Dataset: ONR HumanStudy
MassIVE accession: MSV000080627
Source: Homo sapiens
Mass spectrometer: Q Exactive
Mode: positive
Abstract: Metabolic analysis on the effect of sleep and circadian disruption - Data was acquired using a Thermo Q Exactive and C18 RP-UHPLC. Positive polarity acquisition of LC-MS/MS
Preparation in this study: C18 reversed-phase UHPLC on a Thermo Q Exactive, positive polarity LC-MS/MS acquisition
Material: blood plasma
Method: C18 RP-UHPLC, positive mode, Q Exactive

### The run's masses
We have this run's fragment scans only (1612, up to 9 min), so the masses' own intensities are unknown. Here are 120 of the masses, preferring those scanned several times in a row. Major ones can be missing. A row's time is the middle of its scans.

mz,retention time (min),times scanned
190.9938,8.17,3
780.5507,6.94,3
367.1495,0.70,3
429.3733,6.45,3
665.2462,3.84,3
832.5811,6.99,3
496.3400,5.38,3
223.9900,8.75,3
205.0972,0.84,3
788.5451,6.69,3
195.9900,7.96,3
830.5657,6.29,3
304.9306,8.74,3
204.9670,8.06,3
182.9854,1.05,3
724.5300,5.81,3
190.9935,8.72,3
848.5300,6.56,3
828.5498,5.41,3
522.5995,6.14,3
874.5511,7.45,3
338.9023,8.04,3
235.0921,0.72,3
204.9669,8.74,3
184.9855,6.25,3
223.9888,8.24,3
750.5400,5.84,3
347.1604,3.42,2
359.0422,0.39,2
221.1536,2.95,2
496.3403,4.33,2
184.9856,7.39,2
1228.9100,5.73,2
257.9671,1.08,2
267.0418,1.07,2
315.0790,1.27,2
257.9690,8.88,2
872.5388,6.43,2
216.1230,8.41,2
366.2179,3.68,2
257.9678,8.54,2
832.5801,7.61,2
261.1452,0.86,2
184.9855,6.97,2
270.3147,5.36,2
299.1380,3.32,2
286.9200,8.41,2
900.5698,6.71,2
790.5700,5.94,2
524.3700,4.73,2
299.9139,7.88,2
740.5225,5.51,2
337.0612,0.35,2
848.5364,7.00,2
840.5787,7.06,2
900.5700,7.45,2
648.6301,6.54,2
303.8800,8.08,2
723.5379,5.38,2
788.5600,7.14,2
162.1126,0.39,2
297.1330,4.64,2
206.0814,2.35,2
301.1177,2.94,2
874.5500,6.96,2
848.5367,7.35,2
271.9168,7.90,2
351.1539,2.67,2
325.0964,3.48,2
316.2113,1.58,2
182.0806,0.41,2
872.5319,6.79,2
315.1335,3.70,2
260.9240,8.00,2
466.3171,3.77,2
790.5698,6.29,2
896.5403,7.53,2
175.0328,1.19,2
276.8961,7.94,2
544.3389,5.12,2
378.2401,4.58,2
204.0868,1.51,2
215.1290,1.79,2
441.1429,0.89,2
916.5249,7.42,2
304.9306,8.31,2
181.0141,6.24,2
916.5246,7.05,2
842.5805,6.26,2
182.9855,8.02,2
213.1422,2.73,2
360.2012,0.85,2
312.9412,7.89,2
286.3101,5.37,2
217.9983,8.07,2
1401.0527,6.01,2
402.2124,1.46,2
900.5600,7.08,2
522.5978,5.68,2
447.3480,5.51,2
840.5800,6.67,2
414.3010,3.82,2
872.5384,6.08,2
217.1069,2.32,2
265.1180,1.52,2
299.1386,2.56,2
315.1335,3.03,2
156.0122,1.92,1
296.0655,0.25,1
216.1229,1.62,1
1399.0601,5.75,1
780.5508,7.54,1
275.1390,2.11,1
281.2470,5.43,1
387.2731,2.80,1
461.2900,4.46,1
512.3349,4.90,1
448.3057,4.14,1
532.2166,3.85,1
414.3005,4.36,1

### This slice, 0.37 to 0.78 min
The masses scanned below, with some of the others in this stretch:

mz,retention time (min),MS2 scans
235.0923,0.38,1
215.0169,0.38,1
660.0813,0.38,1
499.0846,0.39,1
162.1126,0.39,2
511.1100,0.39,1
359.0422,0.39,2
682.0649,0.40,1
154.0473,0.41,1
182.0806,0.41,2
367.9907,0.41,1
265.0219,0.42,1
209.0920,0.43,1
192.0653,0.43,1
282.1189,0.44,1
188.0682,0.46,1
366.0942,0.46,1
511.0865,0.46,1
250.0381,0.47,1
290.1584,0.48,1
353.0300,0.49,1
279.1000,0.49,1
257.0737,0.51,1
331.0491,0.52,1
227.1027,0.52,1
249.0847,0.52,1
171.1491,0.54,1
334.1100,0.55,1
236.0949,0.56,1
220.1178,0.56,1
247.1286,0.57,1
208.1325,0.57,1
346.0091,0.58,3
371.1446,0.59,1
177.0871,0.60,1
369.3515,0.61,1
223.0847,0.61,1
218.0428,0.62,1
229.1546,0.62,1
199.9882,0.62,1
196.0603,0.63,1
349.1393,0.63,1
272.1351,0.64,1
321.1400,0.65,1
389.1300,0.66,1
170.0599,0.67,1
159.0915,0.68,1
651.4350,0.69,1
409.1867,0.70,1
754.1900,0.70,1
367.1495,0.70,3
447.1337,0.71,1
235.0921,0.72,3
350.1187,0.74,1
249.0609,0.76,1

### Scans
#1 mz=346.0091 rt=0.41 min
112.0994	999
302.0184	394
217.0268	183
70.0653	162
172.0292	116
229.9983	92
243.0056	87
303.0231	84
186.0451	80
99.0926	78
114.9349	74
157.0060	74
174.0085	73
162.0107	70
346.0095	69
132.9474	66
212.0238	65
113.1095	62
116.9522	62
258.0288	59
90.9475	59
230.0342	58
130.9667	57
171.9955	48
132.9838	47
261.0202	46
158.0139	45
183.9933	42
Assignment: Precursor loses CO2 to 302.0184. Fragments with one fitting formula: 99.0926 C5H11N2+, 70.0653 C4H8N+. No confident formula. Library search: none.

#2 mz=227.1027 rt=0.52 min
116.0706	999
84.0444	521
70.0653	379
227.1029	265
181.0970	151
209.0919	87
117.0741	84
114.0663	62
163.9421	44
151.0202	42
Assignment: [M+H]+, C10H14N2O4, O=C1CCC(C(=O)N2CCCC2C(=O)O)N1, PyroGlu-Pro [level 2].
Fragment ions:
  70.0653 = C4H8N+ pyrrolinium (proline/pyrrolidine immonium)
  84.0444 = C4H6NO+
  116.0706 = C5H10NO2+
  181.0970 = C9H13N2O2+ (loss of CH2O2)
  209.0919 = C10H13N2O3+ (loss of H2O)
  227.1029 = precursor

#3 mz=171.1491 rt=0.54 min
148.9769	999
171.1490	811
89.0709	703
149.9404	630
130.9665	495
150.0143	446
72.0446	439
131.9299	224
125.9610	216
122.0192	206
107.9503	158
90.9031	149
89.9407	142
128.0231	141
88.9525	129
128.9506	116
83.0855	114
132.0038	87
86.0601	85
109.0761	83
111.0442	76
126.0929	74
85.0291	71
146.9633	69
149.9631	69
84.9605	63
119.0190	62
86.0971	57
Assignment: Ion formula probably C9H19N2O+. Some main peaks are unassigned, so the spectrum may be mixed.

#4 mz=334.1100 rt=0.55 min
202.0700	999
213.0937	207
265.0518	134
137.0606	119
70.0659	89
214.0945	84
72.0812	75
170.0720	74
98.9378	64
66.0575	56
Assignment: Fragments with one fitting formula: 137.0606 C8H9O2+, 72.0812 C4H10N+, 70.0659 C4H8N+. No confident formula. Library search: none.

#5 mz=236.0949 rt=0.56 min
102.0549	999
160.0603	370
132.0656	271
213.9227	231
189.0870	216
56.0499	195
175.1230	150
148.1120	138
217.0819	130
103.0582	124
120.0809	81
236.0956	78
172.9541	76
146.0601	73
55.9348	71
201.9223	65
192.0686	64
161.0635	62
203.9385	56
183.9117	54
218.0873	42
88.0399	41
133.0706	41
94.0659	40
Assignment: Tentatively Ethylenediaminetriacetic acid, O=C(O)CNCCN(CC(=O)O)CC(=O)O (C8H14N2O6, [M+H]+). What was isolated is the M+1 isotope of that ion. Estimated probability 0.62.

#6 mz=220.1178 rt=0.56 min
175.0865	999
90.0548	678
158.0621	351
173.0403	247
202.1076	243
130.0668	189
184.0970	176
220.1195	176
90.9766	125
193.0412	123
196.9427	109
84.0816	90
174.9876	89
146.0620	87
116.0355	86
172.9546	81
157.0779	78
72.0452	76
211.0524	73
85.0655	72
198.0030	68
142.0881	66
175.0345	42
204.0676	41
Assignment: The ion is C9H18NO5+. Some main peaks are unassigned, so the spectrum may be mixed.

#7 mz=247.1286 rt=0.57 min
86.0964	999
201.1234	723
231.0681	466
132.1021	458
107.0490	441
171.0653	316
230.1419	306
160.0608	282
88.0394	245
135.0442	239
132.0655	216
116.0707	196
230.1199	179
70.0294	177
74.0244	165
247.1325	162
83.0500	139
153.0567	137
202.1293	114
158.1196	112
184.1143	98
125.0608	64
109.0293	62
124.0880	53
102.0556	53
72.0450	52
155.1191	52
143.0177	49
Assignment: Likely formula C10H18N2O5 ([M+H]+, ion C10H19N2O5+). Estimated probability 0.98.
Fragment ions:
  70.0294 = C3H4NO+
  72.0450 = C3H6NO+
  74.0244 = C2H4NO2+
  83.0500 = C5H7O+
  86.0964 = C5H12N+
  88.0394 = C3H6NO2+
  102.0556 = C4H8NO2+
  107.0490 = C7H7O+
  109.0293 = C6H5O2+
  116.0707 = C5H10NO2+
  132.0655 = C5H10NO3+
  132.1021 = C6H14NO2+
  135.0442 = C8H7O2+
  160.0608 = C6H10NO4+ (loss of C4H9NO)
  171.0653 = C8H11O4+ (loss of C2H8N2O)
  201.1234 = C9H17N2O3+ (loss of CH2O2)

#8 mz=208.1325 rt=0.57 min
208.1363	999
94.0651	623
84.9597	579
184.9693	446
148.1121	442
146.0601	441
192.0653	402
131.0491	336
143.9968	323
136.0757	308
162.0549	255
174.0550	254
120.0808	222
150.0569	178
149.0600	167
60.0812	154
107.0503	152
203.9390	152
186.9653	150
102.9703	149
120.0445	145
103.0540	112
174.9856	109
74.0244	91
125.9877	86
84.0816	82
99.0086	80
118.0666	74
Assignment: Precursor loses C3H9N to 149.0600, C2H4O2 to 148.1121. Fragments with one fitting formula: 148.1121 C10H14N+, 120.0808 C8H10N+, 103.0540 C8H7+, 94.0651 C6H8N+, 84.0816 C5H10N+, 74.0244 C2H4NO2+, 60.0812 C3H10N+. No confident formula. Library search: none.

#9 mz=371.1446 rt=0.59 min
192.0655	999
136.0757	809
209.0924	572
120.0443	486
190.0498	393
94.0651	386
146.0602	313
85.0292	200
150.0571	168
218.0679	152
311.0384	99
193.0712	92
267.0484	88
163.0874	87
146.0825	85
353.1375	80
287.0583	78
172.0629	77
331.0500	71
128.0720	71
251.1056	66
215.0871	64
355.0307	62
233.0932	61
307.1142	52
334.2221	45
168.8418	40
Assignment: Likely formula C16H22N2O8 ([M+H]+, ion C16H23N2O8+). Estimated probability 0.97.
Structure candidates for C16H22N2O8 [M+H]+, most likely first:
  0.19 NC(CC(=O)c1ccccc1NC1OC(CO)C(O)C(O)C1O)C(=O)O
  0.09 Nc1ccccc1C(=O)CC(NC1OC(CO)C(O)C(O)C1O)C(=O)O (in silico)
  0.03 Nc1ccccc1C(=O)CC(NCC(=O)C(O)C(O)C(O)CO)C(=O)O (in silico)
  0.69 something else
Fragment ions:
  85.0292 = C4H5O2+
  94.0651 = C6H8N+
  120.0443 = C7H6NO+
  136.0757 = C8H10NO+
  146.0602 = C9H8NO+
  163.0874 = C9H11N2O+
  190.0498 = C10H8NO3+
  192.0655 = C10H10NO3+
  209.0924 = C10H13N2O3+
  215.0871 = C5H15N2O7+
  218.0679 = C11H10N2O3+•
  233.0932 = C12H13N2O3+
  267.0484 = C12H11O7+
  307.1142 = C11H19N2O8+ (loss of C5H4)

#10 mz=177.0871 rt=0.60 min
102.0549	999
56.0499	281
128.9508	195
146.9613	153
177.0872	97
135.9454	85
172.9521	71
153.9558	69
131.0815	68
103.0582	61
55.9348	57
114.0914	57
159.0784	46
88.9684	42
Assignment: Tentatively Ethylenediaminediacetic acid, O=C(O)CNCCNCC(=O)O (C6H12N2O4, [M+H]+). Estimated probability 0.69.
Structure candidates for C6H12N2O4 [M+H]+, most likely first:
  0.69 Ethylenediaminediacetic acid, O=C(O)CNCCNCC(=O)O
  0.05 2-amino-4-(2-aminoacetyl)oxybutanoic acid, NCC(=O)OCCC(N)C(=O)O
  0.26 something else
Fragment ions:
  56.0499 = C3H6N+
  102.0549 = C4H8NO2+ (loss of C2H5NO2)
  131.0815 = C5H11N2O2+ (loss of CH2O2)
  177.0872 = precursor

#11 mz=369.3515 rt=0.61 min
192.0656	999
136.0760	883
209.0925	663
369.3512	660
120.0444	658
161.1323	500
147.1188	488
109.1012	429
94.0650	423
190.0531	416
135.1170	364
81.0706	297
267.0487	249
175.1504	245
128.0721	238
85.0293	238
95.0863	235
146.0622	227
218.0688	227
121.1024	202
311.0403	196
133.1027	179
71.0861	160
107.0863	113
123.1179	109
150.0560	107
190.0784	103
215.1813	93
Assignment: Ion formula probably C27H45+. Some main peaks are unassigned, so the spectrum may be mixed.

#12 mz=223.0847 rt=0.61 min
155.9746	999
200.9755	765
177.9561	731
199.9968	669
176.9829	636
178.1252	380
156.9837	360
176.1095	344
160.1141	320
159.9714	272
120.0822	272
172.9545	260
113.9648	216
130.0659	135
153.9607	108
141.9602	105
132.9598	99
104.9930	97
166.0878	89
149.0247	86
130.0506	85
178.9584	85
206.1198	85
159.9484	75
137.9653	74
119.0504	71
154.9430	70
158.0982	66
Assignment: Fragments with one fitting formula: 130.0659 C9H8N+, 130.0506 C5H8NO3+. No confident formula. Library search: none.

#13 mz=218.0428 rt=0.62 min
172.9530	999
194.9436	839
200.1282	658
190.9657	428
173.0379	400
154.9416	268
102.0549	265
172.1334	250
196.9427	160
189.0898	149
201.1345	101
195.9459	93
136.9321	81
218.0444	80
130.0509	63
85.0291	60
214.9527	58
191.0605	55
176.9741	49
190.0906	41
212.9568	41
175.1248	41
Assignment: The ion is C9H9NNaO4+. Another ion of the same compound would help confirm this. Some main peaks are unassigned, so the spectrum may be mixed.

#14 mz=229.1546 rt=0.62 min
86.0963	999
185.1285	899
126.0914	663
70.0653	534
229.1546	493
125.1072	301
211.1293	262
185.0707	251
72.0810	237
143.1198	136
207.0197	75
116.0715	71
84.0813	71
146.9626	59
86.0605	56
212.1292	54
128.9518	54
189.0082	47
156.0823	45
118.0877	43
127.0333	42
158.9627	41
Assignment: Likely formula C11H20N2O3 ([M+H]+, ion C11H21N2O3+). Estimated probability 0.81.
Fragment ions:
  70.0653 = C4H8N+
  72.0810 = C4H10N+
  84.0813 = C5H10N+
  86.0605 = C4H8NO+
  86.0963 = C5H12N+
  116.0715 = C5H10NO2+
  125.1072 = C7H13N2+
  126.0914 = C7H12NO+
  185.1285 = C9H17N2O2+ (loss of C2H4O)
  212.1292 = C11H18NO3+ (loss of NH3)
  229.1546 = precursor

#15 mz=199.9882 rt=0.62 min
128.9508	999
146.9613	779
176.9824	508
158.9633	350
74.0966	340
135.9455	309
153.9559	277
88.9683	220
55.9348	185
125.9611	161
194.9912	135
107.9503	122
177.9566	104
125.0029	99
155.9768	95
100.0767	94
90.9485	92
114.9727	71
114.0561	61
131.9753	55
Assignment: Likely inorganic or metal-containing ion. Estimated probability 0.80.

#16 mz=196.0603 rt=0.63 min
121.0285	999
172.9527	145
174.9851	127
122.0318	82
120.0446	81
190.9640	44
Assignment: The ion is C9H10NO4+. Estimated probability 1.00.
Fragment ions:
  120.0446 = C7H6NO+ (loss of C2H4O3)
  121.0285 = C7H5O2+ (loss of C2H5NO2)

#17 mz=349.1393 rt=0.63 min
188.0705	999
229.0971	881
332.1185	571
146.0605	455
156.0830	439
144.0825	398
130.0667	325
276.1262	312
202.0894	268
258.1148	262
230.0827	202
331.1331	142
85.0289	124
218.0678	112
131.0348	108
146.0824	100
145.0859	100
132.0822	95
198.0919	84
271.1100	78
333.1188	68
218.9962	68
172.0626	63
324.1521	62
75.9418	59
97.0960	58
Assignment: The ion is C17H21N2O6+. Another ion of the same compound would help confirm this. Estimated probability 0.93.
Fragment ions:
  85.0289 = C4H5O2+
  131.0348 = C5H7O4+
  146.0605 = C9H8NO+
  188.0705 = C11H10NO2+
  198.0919 = C13H12NO+
  218.0678 = C11H10N2O3+•
  229.0971 = C13H13N2O2+
  230.0827 = C16H10N2+•

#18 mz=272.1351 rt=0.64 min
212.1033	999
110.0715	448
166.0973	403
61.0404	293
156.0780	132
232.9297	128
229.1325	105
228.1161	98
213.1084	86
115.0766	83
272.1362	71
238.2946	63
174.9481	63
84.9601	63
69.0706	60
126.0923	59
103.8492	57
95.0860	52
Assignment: Ion formula probably C10H18N5O4+. Estimated probability 0.71.
Fragment ions:
  69.0706 = C5H9+
  95.0860 = C7H11+
  110.0715 = C5H8N3+
  126.0923 = C7H12NO+
  166.0973 = C8H12N3O+
  212.1033 = C9H14N3O3+ (loss of CH4N2O)
  272.1362 = precursor

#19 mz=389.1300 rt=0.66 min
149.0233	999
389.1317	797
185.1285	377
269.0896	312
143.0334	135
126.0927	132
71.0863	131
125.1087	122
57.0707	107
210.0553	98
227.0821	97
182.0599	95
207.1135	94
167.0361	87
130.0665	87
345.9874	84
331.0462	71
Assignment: Ion formula probably C17H22N2NaO7+. Estimated probability 0.59.
Structure candidates for C17H22N2O7 [M+Na]+, most likely first:
  0.18 O=CC(NC(Cc1c[nH]c2ccccc12)C(=O)O)C(O)C(O)C(O)CO (in silico)
  0.82 something else
Fragment ions:
  57.0707 = C4H9+
  71.0863 = C5H11+
  143.0334 = C6H7O4+
  149.0233 = C8H5O3+
  182.0599 = C12H8NO+
  185.1285 = C9H17N2O2+
  210.0553 = C13H8NO2+
  269.0896 = C13H14N2NaO3+
  389.1317 = precursor

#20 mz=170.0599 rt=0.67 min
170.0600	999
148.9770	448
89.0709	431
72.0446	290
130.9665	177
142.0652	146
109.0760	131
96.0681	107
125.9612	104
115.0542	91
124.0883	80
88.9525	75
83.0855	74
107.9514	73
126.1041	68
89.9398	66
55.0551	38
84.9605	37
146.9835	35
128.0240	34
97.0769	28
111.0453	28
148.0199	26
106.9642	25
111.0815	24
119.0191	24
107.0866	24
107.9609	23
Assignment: Ion formula probably C11H8NO+.

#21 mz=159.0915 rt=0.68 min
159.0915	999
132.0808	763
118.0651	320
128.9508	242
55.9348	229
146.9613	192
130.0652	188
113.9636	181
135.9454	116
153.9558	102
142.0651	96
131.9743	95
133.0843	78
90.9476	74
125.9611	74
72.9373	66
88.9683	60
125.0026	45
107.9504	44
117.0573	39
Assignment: The ion is C10H11N2+. Estimated probability 0.96.
Fragment ions:
  118.0651 = C8H8N+ (loss of C2H3N)
  130.0652 = C9H8N+ (loss of CH3N)
  132.0808 = C9H10N+ (loss of HCN)
  142.0651 = C10H8N+ (loss of NH3)
  159.0915 = precursor

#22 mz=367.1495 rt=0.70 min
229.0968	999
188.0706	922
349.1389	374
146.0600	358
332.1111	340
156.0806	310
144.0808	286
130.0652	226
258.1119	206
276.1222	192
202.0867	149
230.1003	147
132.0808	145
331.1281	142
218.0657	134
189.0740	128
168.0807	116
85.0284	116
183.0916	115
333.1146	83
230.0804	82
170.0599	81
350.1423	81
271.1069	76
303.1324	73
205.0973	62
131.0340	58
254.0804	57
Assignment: Level 3: C17H22N2O7 | [M+H]+ | 1-beta-D-Glucopyranosyl-L-tryptophan or isomer | C(=O)(O)C(N)Cc1cn(C2OC(CO)C(O)C(O)C2O)c2ccccc12.
Fragment ions:
  85.0284 = C4H5O2+
  130.0652 = C9H8N+
  132.0808 = C9H10N+
  144.0808 = C10H10N+
  146.0600 = C9H8NO+
  156.0806 = C11H10N+
  168.0807 = C12H10N+
  170.0599 = C11H8NO+
  183.0916 = C12H11N2+
  188.0706 = C11H10NO2+
  202.0867 = C12H12NO2+
  218.0657 = C8H12NO6+
  229.0968 = C13H13N2O2+
  230.0804 = C13H12NO3+
  258.1119 = C15H16NO3+
  276.1222 = C15H18NO4+ (loss of C2H5NO3)
  303.1324 = C16H19N2O4+ (loss of CH2O2 + H2O)
  332.1111 = C17H18NO6+ (loss of H2O + NH3)

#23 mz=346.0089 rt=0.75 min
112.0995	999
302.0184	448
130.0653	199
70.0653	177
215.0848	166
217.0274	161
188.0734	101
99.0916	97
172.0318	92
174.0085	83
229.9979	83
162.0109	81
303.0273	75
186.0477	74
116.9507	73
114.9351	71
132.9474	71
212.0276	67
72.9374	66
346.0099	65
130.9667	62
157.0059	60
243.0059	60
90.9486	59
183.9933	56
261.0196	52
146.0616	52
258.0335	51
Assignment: Precursor loses CO2 to 302.0184. Fragments with one fitting formula: 130.0653 C9H8N+, 99.0916 C5H11N2+, 70.0653 C4H8N+. No confident formula. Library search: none.

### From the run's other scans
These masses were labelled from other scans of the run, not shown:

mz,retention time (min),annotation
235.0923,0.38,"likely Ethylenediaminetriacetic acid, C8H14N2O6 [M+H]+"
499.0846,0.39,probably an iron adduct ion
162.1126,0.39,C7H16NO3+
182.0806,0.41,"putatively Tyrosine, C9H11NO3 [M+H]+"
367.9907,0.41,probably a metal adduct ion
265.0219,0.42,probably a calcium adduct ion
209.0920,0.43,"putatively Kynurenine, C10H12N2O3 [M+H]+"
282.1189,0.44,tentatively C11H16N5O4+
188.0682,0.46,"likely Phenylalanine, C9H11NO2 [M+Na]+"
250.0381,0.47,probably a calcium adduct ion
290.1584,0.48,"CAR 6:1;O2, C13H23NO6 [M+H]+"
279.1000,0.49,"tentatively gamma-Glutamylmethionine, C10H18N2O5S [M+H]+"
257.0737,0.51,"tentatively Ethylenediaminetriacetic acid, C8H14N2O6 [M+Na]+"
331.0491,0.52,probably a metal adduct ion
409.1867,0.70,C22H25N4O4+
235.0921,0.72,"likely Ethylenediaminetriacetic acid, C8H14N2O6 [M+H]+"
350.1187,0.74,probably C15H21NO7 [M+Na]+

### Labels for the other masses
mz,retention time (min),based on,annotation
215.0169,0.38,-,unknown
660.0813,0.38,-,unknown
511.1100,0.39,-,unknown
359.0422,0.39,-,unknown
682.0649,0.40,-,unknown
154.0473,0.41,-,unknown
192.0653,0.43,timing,probably [M+H-NH3]+ of the molecule that gives 209.0920 (putatively Kynurenine)
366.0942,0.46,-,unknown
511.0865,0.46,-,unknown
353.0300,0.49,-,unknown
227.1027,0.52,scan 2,"putatively PyroGlu-Pro, C10H14N2O4 [M+H]+"
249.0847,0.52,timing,probably [M+Na]+ of the molecule that gives 227.1027 (putatively PyroGlu-Pro)
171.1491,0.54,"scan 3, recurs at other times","tentatively C9H19N2O+ (the spectrum may be mixed) (perhaps background, or a peak's tail)"
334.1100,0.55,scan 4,unknown
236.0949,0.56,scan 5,perhaps an isotope peak of C8H15N2O6+
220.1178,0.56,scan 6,probably C9H18NO5+ (the spectrum may be mixed)
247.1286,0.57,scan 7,probably C10H18N2O5 [M+H]+
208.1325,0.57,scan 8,unknown
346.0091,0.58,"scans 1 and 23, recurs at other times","unknown (perhaps background, or a peak's tail)"
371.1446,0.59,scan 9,probably C16H22N2O8 [M+H]+
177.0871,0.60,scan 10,"tentatively Ethylenediaminediacetic acid, C6H12N2O4 [M+H]+"
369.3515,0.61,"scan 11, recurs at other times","tentatively C27H45+ (the spectrum may be mixed) (perhaps background, or a peak's tail)"
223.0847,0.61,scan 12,unknown
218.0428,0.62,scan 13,probably C9H9NNaO4+ (the spectrum may be mixed)
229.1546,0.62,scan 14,probably C11H20N2O3 [M+H]+
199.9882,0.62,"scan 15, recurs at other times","probably an inorganic or metal-containing ion (perhaps background, or a peak's tail)"
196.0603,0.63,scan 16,C9H10NO4+
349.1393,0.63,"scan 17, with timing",probably [M+H-H2O]+ of the molecule that gives 367.1495 (tentatively 1-beta-D-Glucopyranosyl-L-tryptophan or an isomer)
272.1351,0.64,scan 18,tentatively C10H18N5O4+
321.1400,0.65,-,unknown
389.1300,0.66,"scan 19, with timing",probably [M+Na]+ of the molecule that gives 367.1495 (tentatively 1-beta-D-Glucopyranosyl-L-tryptophan or an isomer)
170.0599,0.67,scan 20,tentatively C11H8NO+
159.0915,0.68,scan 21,C10H11N2+
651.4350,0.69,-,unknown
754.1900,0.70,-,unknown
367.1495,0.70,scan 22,"tentatively 1-beta-D-Glucopyranosyl-L-tryptophan or an isomer, C17H22N2O7 [M+H]+"
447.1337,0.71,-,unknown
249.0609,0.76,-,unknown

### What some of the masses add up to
- At 0.43 min, 2 masses probably come from one molecule, putatively Kynurenine (C10H12N2O3): 209.0920 [M+H]+ and 192.0653 [M+H-NH3]+.
- At 0.52 min, 2 masses probably come from one molecule, putatively PyroGlu-Pro (C10H14N2O4): 227.1027 [M+H]+ and 249.0847 [M+Na]+.
- At 0.70 min, 3 masses probably come from one molecule, tentatively 1-beta-D-Glucopyranosyl-L-tryptophan or an isomer (C17H22N2O7): 367.1495 [M+H]+, 389.1300 [M+Na]+ and 349.1393 [M+H-H2O]+.